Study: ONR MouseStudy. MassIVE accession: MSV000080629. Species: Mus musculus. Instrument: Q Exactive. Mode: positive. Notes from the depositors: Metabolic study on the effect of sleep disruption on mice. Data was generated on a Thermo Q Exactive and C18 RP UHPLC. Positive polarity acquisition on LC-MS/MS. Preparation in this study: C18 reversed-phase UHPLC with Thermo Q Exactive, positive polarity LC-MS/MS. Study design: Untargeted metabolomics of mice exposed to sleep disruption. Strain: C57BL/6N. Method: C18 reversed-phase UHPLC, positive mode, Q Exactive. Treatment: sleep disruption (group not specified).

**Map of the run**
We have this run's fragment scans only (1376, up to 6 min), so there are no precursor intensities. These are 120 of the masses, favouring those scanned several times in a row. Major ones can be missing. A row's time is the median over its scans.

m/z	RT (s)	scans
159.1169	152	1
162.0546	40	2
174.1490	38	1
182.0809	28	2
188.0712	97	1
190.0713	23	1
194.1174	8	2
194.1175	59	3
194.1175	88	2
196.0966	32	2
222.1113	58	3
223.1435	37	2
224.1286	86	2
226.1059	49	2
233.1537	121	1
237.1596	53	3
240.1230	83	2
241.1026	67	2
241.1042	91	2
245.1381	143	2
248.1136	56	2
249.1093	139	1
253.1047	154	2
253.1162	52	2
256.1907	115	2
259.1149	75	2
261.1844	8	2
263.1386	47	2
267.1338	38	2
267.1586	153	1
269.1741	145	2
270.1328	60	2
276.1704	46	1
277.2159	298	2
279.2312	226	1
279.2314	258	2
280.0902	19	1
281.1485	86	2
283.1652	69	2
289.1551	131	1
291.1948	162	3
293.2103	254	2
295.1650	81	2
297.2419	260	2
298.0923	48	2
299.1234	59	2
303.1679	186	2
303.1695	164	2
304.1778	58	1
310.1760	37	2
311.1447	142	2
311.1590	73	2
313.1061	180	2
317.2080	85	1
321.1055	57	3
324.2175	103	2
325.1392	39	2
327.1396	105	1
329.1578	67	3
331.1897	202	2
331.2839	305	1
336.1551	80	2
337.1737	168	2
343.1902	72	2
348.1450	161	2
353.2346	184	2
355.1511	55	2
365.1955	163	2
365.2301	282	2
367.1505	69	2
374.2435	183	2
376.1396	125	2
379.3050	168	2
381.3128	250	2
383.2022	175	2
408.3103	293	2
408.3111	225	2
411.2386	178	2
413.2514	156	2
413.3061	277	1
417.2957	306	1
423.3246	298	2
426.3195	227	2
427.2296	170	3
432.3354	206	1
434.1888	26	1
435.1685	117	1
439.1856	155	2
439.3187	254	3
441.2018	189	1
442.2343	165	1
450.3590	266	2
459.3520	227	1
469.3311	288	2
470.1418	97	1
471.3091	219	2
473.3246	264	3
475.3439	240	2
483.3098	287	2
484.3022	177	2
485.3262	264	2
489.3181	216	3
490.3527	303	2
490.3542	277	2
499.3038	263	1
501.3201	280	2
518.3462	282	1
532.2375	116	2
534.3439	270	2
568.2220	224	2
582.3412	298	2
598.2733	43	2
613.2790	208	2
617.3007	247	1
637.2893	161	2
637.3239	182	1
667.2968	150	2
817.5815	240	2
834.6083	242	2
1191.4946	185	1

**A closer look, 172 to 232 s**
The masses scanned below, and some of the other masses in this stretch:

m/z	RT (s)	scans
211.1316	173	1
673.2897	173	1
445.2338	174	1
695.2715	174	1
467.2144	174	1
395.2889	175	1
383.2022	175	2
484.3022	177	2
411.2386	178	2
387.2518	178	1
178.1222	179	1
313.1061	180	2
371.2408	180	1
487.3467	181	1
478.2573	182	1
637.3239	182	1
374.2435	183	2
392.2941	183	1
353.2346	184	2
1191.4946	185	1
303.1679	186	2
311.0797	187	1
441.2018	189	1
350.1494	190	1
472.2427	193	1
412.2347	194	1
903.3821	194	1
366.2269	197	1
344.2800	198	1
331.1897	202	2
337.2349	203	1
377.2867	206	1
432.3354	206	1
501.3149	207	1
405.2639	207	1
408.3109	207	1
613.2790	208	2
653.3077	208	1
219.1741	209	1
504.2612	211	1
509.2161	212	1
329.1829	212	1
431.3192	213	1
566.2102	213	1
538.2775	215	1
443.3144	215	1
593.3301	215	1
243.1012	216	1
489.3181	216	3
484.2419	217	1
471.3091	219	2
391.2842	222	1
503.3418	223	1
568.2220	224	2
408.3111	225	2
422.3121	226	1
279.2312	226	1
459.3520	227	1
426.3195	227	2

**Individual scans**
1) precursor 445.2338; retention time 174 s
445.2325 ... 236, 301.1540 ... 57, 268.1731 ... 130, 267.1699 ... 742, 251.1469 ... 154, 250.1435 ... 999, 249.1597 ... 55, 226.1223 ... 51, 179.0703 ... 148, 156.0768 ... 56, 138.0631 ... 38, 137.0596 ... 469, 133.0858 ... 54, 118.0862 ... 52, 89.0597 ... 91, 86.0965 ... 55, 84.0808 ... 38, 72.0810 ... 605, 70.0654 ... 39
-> Tentatively JBIR-94, COc1cc(CCC(=O)NCCCCNC(=O)CCc2ccc(O)c(OC)c2)ccc1O (C24H32N2O6, [M+H]+).
Peak assignments:
445.2325 C24H33N2O6+ precursor
301.1540 C17H21N2O3+
267.1699 C14H23N2O3+
250.1435 C14H20NO3+
249.1597 C14H21N2O2+
226.1223 C15H16NO+
179.0703 C10H11O3+
137.0596 C8H9O2+
118.0862 C5H12NO2+
86.0965 C5H12N+
72.0810 C4H10N+
Possible structures for C24H32N2O6 [M+H]+ (probability):
JBIR-94, COc1cc(CCC(=O)NCCCCNC(=O)CCc2ccc(O)c(OC)c2)ccc1O, p=0.68
none of these, p=0.32

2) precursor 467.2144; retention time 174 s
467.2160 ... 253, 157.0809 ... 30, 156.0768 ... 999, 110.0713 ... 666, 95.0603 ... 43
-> Appears at about the same time as scan 1, and together they fit one molecule, C24H32N2O6, as [M+H]+ there and [M+Na]+ here. The ion is then C24H32N2NaO6+.

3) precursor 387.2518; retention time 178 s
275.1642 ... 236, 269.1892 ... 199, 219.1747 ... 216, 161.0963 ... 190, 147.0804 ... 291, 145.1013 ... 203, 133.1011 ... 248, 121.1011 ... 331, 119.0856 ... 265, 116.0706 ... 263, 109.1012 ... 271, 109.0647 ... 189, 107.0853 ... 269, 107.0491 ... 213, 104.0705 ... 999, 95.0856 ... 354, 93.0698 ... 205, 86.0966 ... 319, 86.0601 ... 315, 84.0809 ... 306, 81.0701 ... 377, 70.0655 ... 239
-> Fragments with one fitting formula: 145.1013 C11H13+, 119.0856 C9H11+, 116.0706 C5H10NO2+, 109.1012 C8H13+, 107.0853 C8H11+, 104.0705 C4H10NO2+, 95.0856 C7H11+, 93.0698 C7H9+, 86.0966 C5H12N+, 86.0601 C4H8NO+, 84.0809 C5H10N+, 81.0701 C6H9+, 70.0655 C4H8N+. Often a marker: 86.0966 (leucine or isoleucine immonium), 84.0809 (lysine or pipecolate immonium), 70.0655 (proline immonium); isomers are possible.

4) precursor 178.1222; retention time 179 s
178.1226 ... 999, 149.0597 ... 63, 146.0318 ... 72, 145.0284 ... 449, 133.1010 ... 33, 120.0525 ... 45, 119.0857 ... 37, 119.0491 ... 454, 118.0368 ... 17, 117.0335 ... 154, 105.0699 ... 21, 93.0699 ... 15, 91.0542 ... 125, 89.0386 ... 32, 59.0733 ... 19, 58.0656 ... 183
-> Likely formula C11H16NO ([M]+, ion C11H16NO+).
Peak assignments:
178.1226 C11H16NO+ precursor
119.0857 C9H11+ loss of C2H5NO
119.0491 C8H7O+ loss of C3H9N
105.0699 C8H9+ loss of C3H7NO
91.0542 C7H7+ loss of C4H9NO
89.0386 C7H5+ loss of C4H11NO
58.0656 C3H8N+
Possible structures for C11H16NO [M]+ (probability):
(3-formylphenyl)methyl-trimethylazanium, C[N+](C)(C)Cc1cccc(C=O)c1, p=0.28
trimethyl(phenacyl)azanium, C[N+](C)(C)CC(=O)c1ccccc1, p=0.17
(2-formylphenyl)methyl-trimethylazanium, C[N+](C)(C)Cc1ccccc1C=O, p=0.10
(4-formylphenyl)methyl-trimethylazanium, C[N+](C)(C)Cc1ccc(C=O)cc1, p=0.04
none of these, p=0.41

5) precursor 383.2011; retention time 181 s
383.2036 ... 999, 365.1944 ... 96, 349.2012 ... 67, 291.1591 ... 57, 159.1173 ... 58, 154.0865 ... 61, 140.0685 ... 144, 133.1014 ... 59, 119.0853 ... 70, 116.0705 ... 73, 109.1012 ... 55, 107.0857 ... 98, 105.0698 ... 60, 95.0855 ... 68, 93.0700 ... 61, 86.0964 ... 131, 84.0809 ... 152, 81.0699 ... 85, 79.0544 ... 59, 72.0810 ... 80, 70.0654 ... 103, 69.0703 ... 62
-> Fragments with one fitting formula: 159.1173 C12H15+, 119.0853 C9H11+, 116.0705 C5H10NO2+, 109.1012 C8H13+, 107.0857 C8H11+, 105.0698 C8H9+, 95.0855 C7H11+, 93.0700 C7H9+, 86.0964 C5H12N+, 84.0809 C5H10N+, 81.0699 C6H9+, 79.0544 C6H7+, 72.0810 C4H10N+, 70.0654 C4H8N+, 69.0703 C5H9+. Often a marker: 86.0964 (leucine or isoleucine immonium), 84.0809 (lysine or pipecolate immonium), 70.0654 (proline immonium); isomers are possible.

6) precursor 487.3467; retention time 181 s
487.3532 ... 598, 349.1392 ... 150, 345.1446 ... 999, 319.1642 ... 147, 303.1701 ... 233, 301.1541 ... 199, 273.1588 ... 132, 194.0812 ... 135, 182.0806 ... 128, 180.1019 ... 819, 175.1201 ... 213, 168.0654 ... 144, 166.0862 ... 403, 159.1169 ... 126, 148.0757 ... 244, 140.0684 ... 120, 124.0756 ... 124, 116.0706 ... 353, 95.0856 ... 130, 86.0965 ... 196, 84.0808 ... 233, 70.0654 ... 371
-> Fragments with one fitting formula: 159.1169 C12H15+, 116.0706 C5H10NO2+, 95.0856 C7H11+, 86.0965 C5H12N+, 84.0808 C5H10N+, 70.0654 C4H8N+. Often a marker: 86.0965 (leucine or isoleucine immonium), 84.0808 (lysine or pipecolate immonium), 70.0654 (proline immonium); isomers are possible.

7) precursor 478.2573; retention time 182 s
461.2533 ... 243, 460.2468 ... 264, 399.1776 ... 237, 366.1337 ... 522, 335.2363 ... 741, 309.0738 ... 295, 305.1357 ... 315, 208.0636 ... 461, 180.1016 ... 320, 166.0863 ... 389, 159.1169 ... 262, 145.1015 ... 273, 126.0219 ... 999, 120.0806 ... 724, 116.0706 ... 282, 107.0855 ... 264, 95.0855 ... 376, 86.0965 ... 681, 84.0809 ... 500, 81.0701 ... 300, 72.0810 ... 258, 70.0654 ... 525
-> Losses from the precursor: H2O to 460.2468. Fragments with one fitting formula: 159.1169 C12H15+, 145.1015 C11H13+, 120.0806 C8H10N+, 116.0706 C5H10NO2+, 107.0855 C8H11+, 95.0855 C7H11+, 86.0965 C5H12N+, 84.0809 C5H10N+, 81.0701 C6H9+, 72.0810 C4H10N+, 70.0654 C4H8N+. Often a marker: 120.0806 (phenylalanine immonium), 86.0965 (leucine or isoleucine immonium), 84.0809 (lysine or pipecolate immonium); isomers are possible.

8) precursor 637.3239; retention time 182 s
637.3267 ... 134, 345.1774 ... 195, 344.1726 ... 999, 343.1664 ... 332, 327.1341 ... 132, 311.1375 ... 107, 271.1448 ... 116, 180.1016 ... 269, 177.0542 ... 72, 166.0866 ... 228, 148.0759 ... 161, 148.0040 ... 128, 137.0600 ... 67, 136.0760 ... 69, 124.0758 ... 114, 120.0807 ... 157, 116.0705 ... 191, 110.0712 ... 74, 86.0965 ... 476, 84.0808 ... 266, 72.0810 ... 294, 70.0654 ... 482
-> Best ion formula, uncertain: C34H45N4O8+. This ion alone may not settle the call.
Peak assignments:
637.3267 C34H45N4O8+ precursor
343.1664 C19H23N2O4+
327.1341 C18H19N2O4+
311.1375 C18H19N2O3+
271.1448 C16H19N2O2+
180.1016 C10H14NO2+
177.0542 C10H9O3+
166.0866 C9H12NO2+
148.0759 C9H10NO+
137.0600 C8H9O2+
136.0760 C8H10NO+
124.0758 C7H10NO+
120.0807 C8H10N+
116.0705 C5H10NO2+
110.0712 C5H8N3+
86.0965 C5H12N+
84.0808 C5H10N+
72.0810 C4H10N+
70.0654 C4H8N+

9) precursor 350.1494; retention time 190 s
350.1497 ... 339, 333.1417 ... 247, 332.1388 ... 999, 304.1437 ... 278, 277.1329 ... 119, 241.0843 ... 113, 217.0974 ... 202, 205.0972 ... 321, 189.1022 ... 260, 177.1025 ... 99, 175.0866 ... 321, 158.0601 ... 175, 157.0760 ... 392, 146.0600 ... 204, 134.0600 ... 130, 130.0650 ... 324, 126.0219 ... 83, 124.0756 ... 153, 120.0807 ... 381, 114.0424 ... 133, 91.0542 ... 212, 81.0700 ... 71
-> [M+H]+ of C20H19N3O3; a weak lead is O=C1NC(Cc2ccccc2)C(=O)N2C1CC1(O)c3ccccc3NC21 or something close to it.
Peak assignments:
350.1497 C20H20N3O3+ precursor
332.1388 C20H18N3O2+ loss of H2O
304.1437 C19H18N3O+ loss of CH2O2
277.1329 C18H17N2O+ loss of C2H3NO2
217.0974 C12H13N2O2+
205.0972 C11H13N2O2+
189.1022 C11H13N2O+
177.1025 C10H13N2O+
175.0866 C10H11N2O+
158.0601 C10H8NO+
157.0760 C10H9N2+
146.0600 C9H8NO+
134.0600 C8H8NO+
130.0650 C9H8N+
124.0756 C7H10NO+
120.0807 C8H10N+
91.0542 C7H7+
81.0700 C6H9+

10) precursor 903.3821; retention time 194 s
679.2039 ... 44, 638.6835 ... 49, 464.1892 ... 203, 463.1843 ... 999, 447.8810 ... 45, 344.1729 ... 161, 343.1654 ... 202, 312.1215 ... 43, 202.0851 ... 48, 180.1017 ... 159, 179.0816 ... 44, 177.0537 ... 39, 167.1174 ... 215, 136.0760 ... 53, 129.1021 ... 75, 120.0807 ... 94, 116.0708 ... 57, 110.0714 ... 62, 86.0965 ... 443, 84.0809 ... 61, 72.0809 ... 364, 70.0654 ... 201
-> [2M+Na]+ of C24H28N2O6, probably Diferuloyl putrescine, COc1cc(C=CC(=O)NCCCCNC(=O)C=Cc2ccc(O)c(OC)c2)ccc1O. This ion alone may not settle the call.
Peak assignments:
344.1729 C20H23N3NaO+
180.1017 C10H14NO2+
179.0816 C9H11N2O2+
167.1174 C9H15N2O+
136.0760 C8H10NO+
129.1021 C6H13N2O+
120.0807 C8H10N+
116.0708 C5H10NO2+
110.0714 C5H8N3+
86.0965 C5H12N+
84.0809 C5H10N+
72.0809 C4H10N+
70.0654 C4H8N+

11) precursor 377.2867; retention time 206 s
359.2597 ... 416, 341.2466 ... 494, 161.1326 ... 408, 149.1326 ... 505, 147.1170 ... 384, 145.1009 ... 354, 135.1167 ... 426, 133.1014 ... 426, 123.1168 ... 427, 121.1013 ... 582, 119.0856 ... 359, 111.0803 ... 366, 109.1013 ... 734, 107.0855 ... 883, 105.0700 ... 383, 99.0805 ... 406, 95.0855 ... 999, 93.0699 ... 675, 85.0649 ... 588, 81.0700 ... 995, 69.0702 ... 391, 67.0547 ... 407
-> Fragments with one fitting formula: 161.1326 C12H17+, 149.1326 C11H17+, 147.1170 C11H15+, 145.1009 C11H13+, 135.1167 C10H15+, 123.1168 C9H15+, 119.0856 C9H11+, 109.1013 C8H13+, 107.0855 C8H11+, 105.0700 C8H9+, 95.0855 C7H11+, 93.0699 C7H9+, 81.0700 C6H9+, 69.0702 C5H9+, 67.0547 C5H7+.

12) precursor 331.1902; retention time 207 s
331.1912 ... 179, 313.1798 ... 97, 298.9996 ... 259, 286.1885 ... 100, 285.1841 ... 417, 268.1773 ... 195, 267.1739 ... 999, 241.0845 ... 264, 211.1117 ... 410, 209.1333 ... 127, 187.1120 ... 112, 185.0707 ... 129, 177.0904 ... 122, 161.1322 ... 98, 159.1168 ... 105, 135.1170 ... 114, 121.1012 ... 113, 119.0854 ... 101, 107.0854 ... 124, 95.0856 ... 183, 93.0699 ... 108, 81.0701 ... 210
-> Likely formula C20H26O4 ([M+H]+, ion C20H27O4+).
Peak assignments:
331.1912 C20H27O4+ precursor
313.1798 C20H25O3+ loss of H2O
285.1841 C19H25O2+ loss of CH2O2
267.1739 C19H23O+ loss of CH2O2 + H2O
211.1117 C15H15O+
209.1333 C16H17+
187.1120 C13H15O+
177.0904 C11H13O2+
161.1322 C12H17+
159.1168 C12H15+
135.1170 C10H15+
119.0854 C9H11+
107.0854 C8H11+
95.0856 C7H11+
93.0699 C7H9+
81.0701 C6H9+
Possible structures for C20H26O4 [M+H]+ (probability):
15-Hydroxy-7-oxodehydroabietic acid, CC(C)(O)c1ccc2c(c1)C(=O)CC1C(C)(C(=O)O)CCCC21C, p=0.17
C=C1C(=O)C23CCC4C(C)(C(=O)O)CCCC4(C)C2=CCC1(O)C3, p=0.09
C=C(CO)c1ccc2c(c1)C(O)CC1C(C)(C(=O)O)CCCC21C, p=0.07
C=C1C(=O)C23CC1CC=C2C1(C)CCCC(C)(C(=O)O)C1C(O)C3, p=0.04
none of these, p=0.63

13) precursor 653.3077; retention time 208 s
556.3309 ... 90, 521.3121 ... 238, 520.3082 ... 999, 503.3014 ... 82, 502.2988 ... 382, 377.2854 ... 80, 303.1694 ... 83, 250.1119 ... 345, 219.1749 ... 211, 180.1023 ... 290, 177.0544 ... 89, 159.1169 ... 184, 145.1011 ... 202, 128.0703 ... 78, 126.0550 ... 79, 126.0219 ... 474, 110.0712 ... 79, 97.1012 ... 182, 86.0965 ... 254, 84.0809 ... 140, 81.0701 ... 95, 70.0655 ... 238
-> Fragments with one fitting formula: 159.1169 C12H15+, 145.1011 C11H13+, 97.1012 C7H13+, 86.0965 C5H12N+, 84.0809 C5H10N+, 81.0701 C6H9+, 70.0655 C4H8N+. Often a marker: 86.0965 (leucine or isoleucine immonium), 70.0655 (proline immonium); isomers are possible.

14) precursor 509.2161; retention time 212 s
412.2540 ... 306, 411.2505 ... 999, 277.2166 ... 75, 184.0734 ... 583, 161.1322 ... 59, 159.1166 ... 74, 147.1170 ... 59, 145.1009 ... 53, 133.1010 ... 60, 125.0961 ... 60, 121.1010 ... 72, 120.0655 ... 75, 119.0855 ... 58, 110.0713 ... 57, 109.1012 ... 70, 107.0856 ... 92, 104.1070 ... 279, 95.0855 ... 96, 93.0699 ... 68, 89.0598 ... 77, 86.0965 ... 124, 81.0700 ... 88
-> Formula candidates: C21H37N2O10S+ 0.08. Fragments with one fitting formula: 161.1322 C12H17+, 159.1166 C12H15+, 147.1170 C11H15+, 145.1009 C11H13+, 120.0655 C4H10NO3+, 119.0855 C9H11+, 109.1012 C8H13+, 107.0856 C8H11+, 104.1070 C5H14NO+, 95.0855 C7H11+, 93.0699 C7H9+, 89.0598 C4H9O2+, 86.0965 C5H12N+, 81.0700 C6H9+. Often a marker: 104.1070 (choline); isomers are possible.

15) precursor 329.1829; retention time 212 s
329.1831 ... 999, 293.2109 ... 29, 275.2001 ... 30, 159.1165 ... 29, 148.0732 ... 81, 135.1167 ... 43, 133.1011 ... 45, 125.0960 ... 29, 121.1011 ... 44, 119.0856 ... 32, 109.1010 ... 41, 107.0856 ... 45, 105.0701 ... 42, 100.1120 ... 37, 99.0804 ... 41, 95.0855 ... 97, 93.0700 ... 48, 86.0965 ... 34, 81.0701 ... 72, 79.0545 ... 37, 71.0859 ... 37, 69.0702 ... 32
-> Fragments with one fitting formula: 159.1165 C12H15+, 135.1167 C10H15+, 119.0856 C9H11+, 109.1010 C8H13+, 107.0856 C8H11+, 105.0701 C8H9+, 100.1120 C6H14N+, 95.0855 C7H11+, 93.0700 C7H9+, 86.0965 C5H12N+, 81.0701 C6H9+, 79.0545 C6H7+, 71.0859 C5H11+, 69.0702 C5H9+. Often a marker: 86.0965 (leucine or isoleucine immonium); isomers are possible.

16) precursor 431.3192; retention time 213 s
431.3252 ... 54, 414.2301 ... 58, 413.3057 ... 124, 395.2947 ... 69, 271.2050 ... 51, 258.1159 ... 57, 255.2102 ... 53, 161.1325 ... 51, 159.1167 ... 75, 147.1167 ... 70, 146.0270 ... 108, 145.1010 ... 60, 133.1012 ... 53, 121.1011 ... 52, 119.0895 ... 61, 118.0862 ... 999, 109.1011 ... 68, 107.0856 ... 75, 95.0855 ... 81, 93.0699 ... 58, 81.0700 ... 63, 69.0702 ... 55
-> Fragments with one fitting formula: 161.1325 C12H17+, 159.1167 C12H15+, 147.1167 C11H15+, 145.1010 C11H13+, 118.0862 C5H12NO2+, 109.1011 C8H13+, 107.0856 C8H11+, 95.0855 C7H11+, 93.0699 C7H9+, 81.0700 C6H9+, 69.0702 C5H9+.

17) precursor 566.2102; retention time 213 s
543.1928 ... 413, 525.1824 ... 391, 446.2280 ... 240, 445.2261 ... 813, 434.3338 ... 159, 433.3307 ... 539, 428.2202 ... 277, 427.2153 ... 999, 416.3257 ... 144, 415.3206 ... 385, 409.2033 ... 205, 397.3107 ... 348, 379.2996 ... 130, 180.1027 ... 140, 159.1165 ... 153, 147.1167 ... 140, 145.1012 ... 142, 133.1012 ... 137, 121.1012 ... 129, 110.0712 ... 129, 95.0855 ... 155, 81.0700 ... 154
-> Fragments with one fitting formula: 159.1165 C12H15+, 147.1167 C11H15+, 145.1012 C11H13+, 95.0855 C7H11+, 81.0700 C6H9+.

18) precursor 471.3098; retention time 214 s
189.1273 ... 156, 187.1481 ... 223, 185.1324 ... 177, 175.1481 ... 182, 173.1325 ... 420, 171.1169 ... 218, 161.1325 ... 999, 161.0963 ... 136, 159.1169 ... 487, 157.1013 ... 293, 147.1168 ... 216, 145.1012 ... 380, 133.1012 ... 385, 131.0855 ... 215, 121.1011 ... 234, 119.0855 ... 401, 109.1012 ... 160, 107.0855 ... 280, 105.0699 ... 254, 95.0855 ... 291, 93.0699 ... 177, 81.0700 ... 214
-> Likely formula C29H42O5 ([M+H]+, ion C29H43O5+).
Peak assignments:
189.1273 C13H17O+
187.1481 C14H19+
185.1324 C14H17+
175.1481 C13H19+
173.1325 C13H17+
171.1169 C13H15+
161.1325 C12H17+
161.0963 C11H13O+
159.1169 C12H15+
157.1013 C12H13+
147.1168 C11H15+
145.1012 C11H13+
131.0855 C10H11+
119.0855 C9H11+
109.1012 C8H13+
107.0855 C8H11+
105.0699 C8H9+
95.0855 C7H11+
93.0699 C7H9+
81.0700 C6H9+

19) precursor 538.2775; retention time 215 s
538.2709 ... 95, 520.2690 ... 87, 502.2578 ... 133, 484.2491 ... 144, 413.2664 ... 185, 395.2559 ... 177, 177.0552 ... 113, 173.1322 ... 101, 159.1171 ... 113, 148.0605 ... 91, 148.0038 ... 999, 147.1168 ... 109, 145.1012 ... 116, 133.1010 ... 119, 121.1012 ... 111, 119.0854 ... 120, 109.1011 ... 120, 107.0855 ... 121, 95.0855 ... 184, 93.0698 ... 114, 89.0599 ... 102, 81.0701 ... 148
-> Likely formula C26H45NO7S ([M+Na]+, ion C26H45NNaO7S+). Class: Steroids and steroid derivatives. This scan alone may not settle the call.
Peak assignments:
520.2690 C26H43NNaO6S+ loss of H2O
413.2664 C24H38NaO4+
177.0552 C10H9O3+
173.1322 C13H17+
159.1171 C12H15+
148.0605 C5H10NO4+
147.1168 C11H15+
145.1012 C11H13+
119.0854 C9H11+
109.1011 C8H13+
107.0855 C8H11+
95.0855 C7H11+
93.0698 C7H9+
81.0701 C6H9+
Possible structures for C26H45NO7S [M+Na]+ (probability):
CC(CCC(=O)NCCS(=O)(=O)O)C1CCC2C3(O)CCC4CC(O)CCC4(C)C3CC(O)C12C, p=0.07
CC(CCC(=O)NCCS(=O)(=O)O)C1CCC2C3CC(O)C4CC(O)CCC4(C)C3CC(O)C12C, p=0.04
none of these, p=0.89

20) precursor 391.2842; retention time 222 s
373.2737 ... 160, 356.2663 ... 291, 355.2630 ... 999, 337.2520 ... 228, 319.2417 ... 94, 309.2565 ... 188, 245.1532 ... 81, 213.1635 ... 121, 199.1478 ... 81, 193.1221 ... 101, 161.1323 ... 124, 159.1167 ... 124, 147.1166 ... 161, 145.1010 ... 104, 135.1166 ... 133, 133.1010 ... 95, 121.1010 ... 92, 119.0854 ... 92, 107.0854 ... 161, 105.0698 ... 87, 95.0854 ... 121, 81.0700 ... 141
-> Likely 12-Ketolithocholic acid, CC(CCC(=O)O)C1CCC2C3CCC4CC(O)CCC4(C)C3CC(=O)C12C or a close isomer (C24H38O4, [M+H]+). Class: Steroids and steroid derivatives.
Peak assignments:
373.2737 C24H37O3+ loss of H2O
355.2630 C24H35O2+ loss of 2 H2O
337.2520 C24H33O+ loss of 3 H2O
319.2417 C24H31+
309.2565 C23H33+
245.1532 C16H21O2+
213.1635 C16H21+
199.1478 C15H19+
193.1221 C12H17O2+
161.1323 C12H17+
159.1167 C12H15+
147.1166 C11H15+
145.1010 C11H13+
135.1166 C10H15+
119.0854 C9H11+
107.0854 C8H11+
105.0698 C8H9+
95.0854 C7H11+
81.0700 C6H9+
Possible structures for C24H38O4 [M+H]+ (probability):
12-Ketolithocholic acid, CC(CCC(=O)O)C1CCC2C3CCC4CC(O)CCC4(C)C3CC(=O)C12C, p=0.29
CC(CCC(=O)O)C1CCC2C3CCC4CCCCC4(C)C3C(=O)C(O)C12C, p=0.07
3beta-Hydroxy-11-oxo-5beta-cholan-24-oic Acid, CC(CCC(=O)O)C1CCC2C3CCC4CC(O)CCC4(C)C3C(=O)CC12C, p=0.04
3a,7k-chenodeoxy-cholic-acid, CC(CCC(=O)O)C1CCC2C3C(=O)CC4CC(O)CCC4(C)C3CCC12C, p=0.04
7beta-Hydroxy-12-oxo-5beta-cholan-24-oic Acid, CC(CCC(=O)O)C1CCC2C3C(O)CC4CCCCC4(C)C3CC(=O)C12C, p=0.04
none of these, p=0.52

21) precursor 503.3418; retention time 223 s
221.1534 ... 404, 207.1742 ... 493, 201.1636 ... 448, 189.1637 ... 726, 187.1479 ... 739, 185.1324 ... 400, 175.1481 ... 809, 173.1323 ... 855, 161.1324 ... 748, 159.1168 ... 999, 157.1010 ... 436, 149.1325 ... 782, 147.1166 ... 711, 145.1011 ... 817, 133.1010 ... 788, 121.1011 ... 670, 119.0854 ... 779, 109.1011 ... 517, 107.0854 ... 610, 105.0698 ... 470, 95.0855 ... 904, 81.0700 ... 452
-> Fragments with one fitting formula: 173.1323 C13H17+, 161.1324 C12H17+, 159.1168 C12H15+, 157.1010 C12H13+, 149.1325 C11H17+, 147.1166 C11H15+, 145.1011 C11H13+, 119.0854 C9H11+, 109.1011 C8H13+, 107.0854 C8H11+, 105.0698 C8H9+, 95.0855 C7H11+, 81.0700 C6H9+.

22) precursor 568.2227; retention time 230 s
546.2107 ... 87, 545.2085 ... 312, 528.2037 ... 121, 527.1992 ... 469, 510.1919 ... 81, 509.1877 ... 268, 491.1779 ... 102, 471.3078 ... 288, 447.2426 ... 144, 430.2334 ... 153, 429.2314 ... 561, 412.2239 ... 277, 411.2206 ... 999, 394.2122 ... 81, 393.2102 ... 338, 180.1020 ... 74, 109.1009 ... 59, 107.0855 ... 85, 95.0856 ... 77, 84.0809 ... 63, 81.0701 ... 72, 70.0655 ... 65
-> Fragments with one fitting formula: 109.1009 C8H13+, 107.0855 C8H11+, 95.0856 C7H11+, 84.0809 C5H10N+, 81.0701 C6H9+, 70.0655 C4H8N+.

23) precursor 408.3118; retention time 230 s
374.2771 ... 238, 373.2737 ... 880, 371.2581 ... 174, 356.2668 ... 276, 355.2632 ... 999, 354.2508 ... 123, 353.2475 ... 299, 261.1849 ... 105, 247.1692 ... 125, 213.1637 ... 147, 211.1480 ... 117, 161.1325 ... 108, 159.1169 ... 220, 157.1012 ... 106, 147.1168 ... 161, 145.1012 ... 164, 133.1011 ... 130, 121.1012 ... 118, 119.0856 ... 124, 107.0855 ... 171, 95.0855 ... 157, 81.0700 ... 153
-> Elutes with scan 20, and together they fit one molecule, C24H38O4, as [M+H]+ there and [M+NH4]+ here. That would make the ion C24H42NO4+.
Peak assignments:
373.2737 C24H37O3+ loss of H2O + NH3
355.2632 C24H35O2+ loss of 2 H2O + NH3
261.1849 C17H25O2+
247.1692 C16H23O2+
213.1637 C16H21+
211.1480 C16H19+
161.1325 C12H17+
159.1169 C12H15+
157.1012 C12H13+
147.1168 C11H15+
145.1012 C11H13+
119.0856 C9H11+
107.0855 C8H11+
95.0855 C7H11+
81.0700 C6H9+
Possible structures for C24H38O4 [M+NH4]+ (probability):
Apocholic acid, CC(CCC(=O)O)C1CCC2=C3CCC4CC(O)CCC4(C)C3CC(O)C21C, p=0.27
7alpha-hydroxy-3-oxo-5beta-cholan-24-oate, CC(CCC(=O)O)C1CCC2C3C(O)CC4CC(=O)CCC4(C)C3CCC12C, p=0.16
none of these, p=0.57

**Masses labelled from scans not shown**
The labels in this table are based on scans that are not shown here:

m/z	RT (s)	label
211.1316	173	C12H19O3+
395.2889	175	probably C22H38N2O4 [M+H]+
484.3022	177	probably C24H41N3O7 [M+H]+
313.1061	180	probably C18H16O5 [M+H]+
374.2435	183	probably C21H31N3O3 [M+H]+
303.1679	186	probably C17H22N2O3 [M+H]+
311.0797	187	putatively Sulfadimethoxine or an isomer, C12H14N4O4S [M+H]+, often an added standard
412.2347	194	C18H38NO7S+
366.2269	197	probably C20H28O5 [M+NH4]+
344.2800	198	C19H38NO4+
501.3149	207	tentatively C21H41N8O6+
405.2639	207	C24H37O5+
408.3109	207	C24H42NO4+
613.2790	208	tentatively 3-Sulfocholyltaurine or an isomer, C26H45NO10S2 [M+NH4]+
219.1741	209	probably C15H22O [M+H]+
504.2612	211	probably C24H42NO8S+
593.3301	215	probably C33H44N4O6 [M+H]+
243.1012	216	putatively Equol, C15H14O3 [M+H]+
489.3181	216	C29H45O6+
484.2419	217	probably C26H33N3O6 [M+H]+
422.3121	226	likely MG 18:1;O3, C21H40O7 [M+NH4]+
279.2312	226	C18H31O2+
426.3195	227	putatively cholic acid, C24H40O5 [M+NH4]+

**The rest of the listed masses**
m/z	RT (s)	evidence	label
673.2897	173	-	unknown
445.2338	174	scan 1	tentatively JBIR-94, C24H32N2O6 [M+H]+
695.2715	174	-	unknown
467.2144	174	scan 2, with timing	probably [M+Na]+ of the molecule that gives 445.2338 (tentatively JBIR-94)
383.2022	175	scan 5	unknown
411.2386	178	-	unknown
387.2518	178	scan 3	unknown
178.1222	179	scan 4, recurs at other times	probably C11H16NO [M]+ (perhaps background, or a peak's tail)
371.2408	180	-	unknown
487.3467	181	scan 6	unknown
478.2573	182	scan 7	unknown
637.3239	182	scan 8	tentatively C34H45N4O8+
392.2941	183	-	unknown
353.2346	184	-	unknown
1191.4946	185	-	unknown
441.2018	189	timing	probably [M+H]+ of the molecule that gives 903.3821 (likely Diferuloyl putrescine)
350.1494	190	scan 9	tentatively O=C1NC(Cc2ccccc2)C(=O)N2C1CC1(O)c3ccccc3NC21 or an isomer, C20H19N3O3 [M+H]+
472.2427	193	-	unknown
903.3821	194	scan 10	likely Diferuloyl putrescine, C24H28N2O6 [2M+Na]+
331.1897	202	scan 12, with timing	probably [M+H-H2O]+ of the molecule that gives 366.2269 (C20H28O5)
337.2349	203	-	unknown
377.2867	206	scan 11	unknown
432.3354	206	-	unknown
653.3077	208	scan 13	unknown
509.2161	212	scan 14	unknown
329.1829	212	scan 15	unknown
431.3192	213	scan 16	unknown
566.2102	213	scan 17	unknown
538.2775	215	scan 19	probably C26H45NO7S [M+Na]+
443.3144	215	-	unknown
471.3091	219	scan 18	probably C29H42O5 [M+H]+
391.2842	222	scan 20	likely 12-Ketolithocholic acid or an isomer, C24H38O4 [M+H]+
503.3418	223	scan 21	unknown
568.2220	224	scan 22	unknown
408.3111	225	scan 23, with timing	probably [M+NH4]+ of the molecule that gives 391.2842 (likely 12-Ketolithocholic acid or an isomer)
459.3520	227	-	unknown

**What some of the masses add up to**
- At 174 s, 2 masses probably come from one molecule, tentatively JBIR-94 (C24H32N2O6): 445.2338 [M+H]+ and 467.2144 [M+Na]+.
- At 194 s, 2 masses probably come from one molecule, likely Diferuloyl putrescine (C24H28N2O6): 903.3821 [2M+Na]+ and 441.2018 [M+H]+.
- At 197 s, 2 masses probably come from one molecule, C20H28O5: 366.2269 [M+NH4]+ and 331.1897 [M+H-H2O]+.
- At 222 s, 2 masses probably come from one molecule, likely 12-Ketolithocholic acid or an isomer (C24H38O4): 391.2842 [M+H]+ and 408.3111 [M+NH4]+.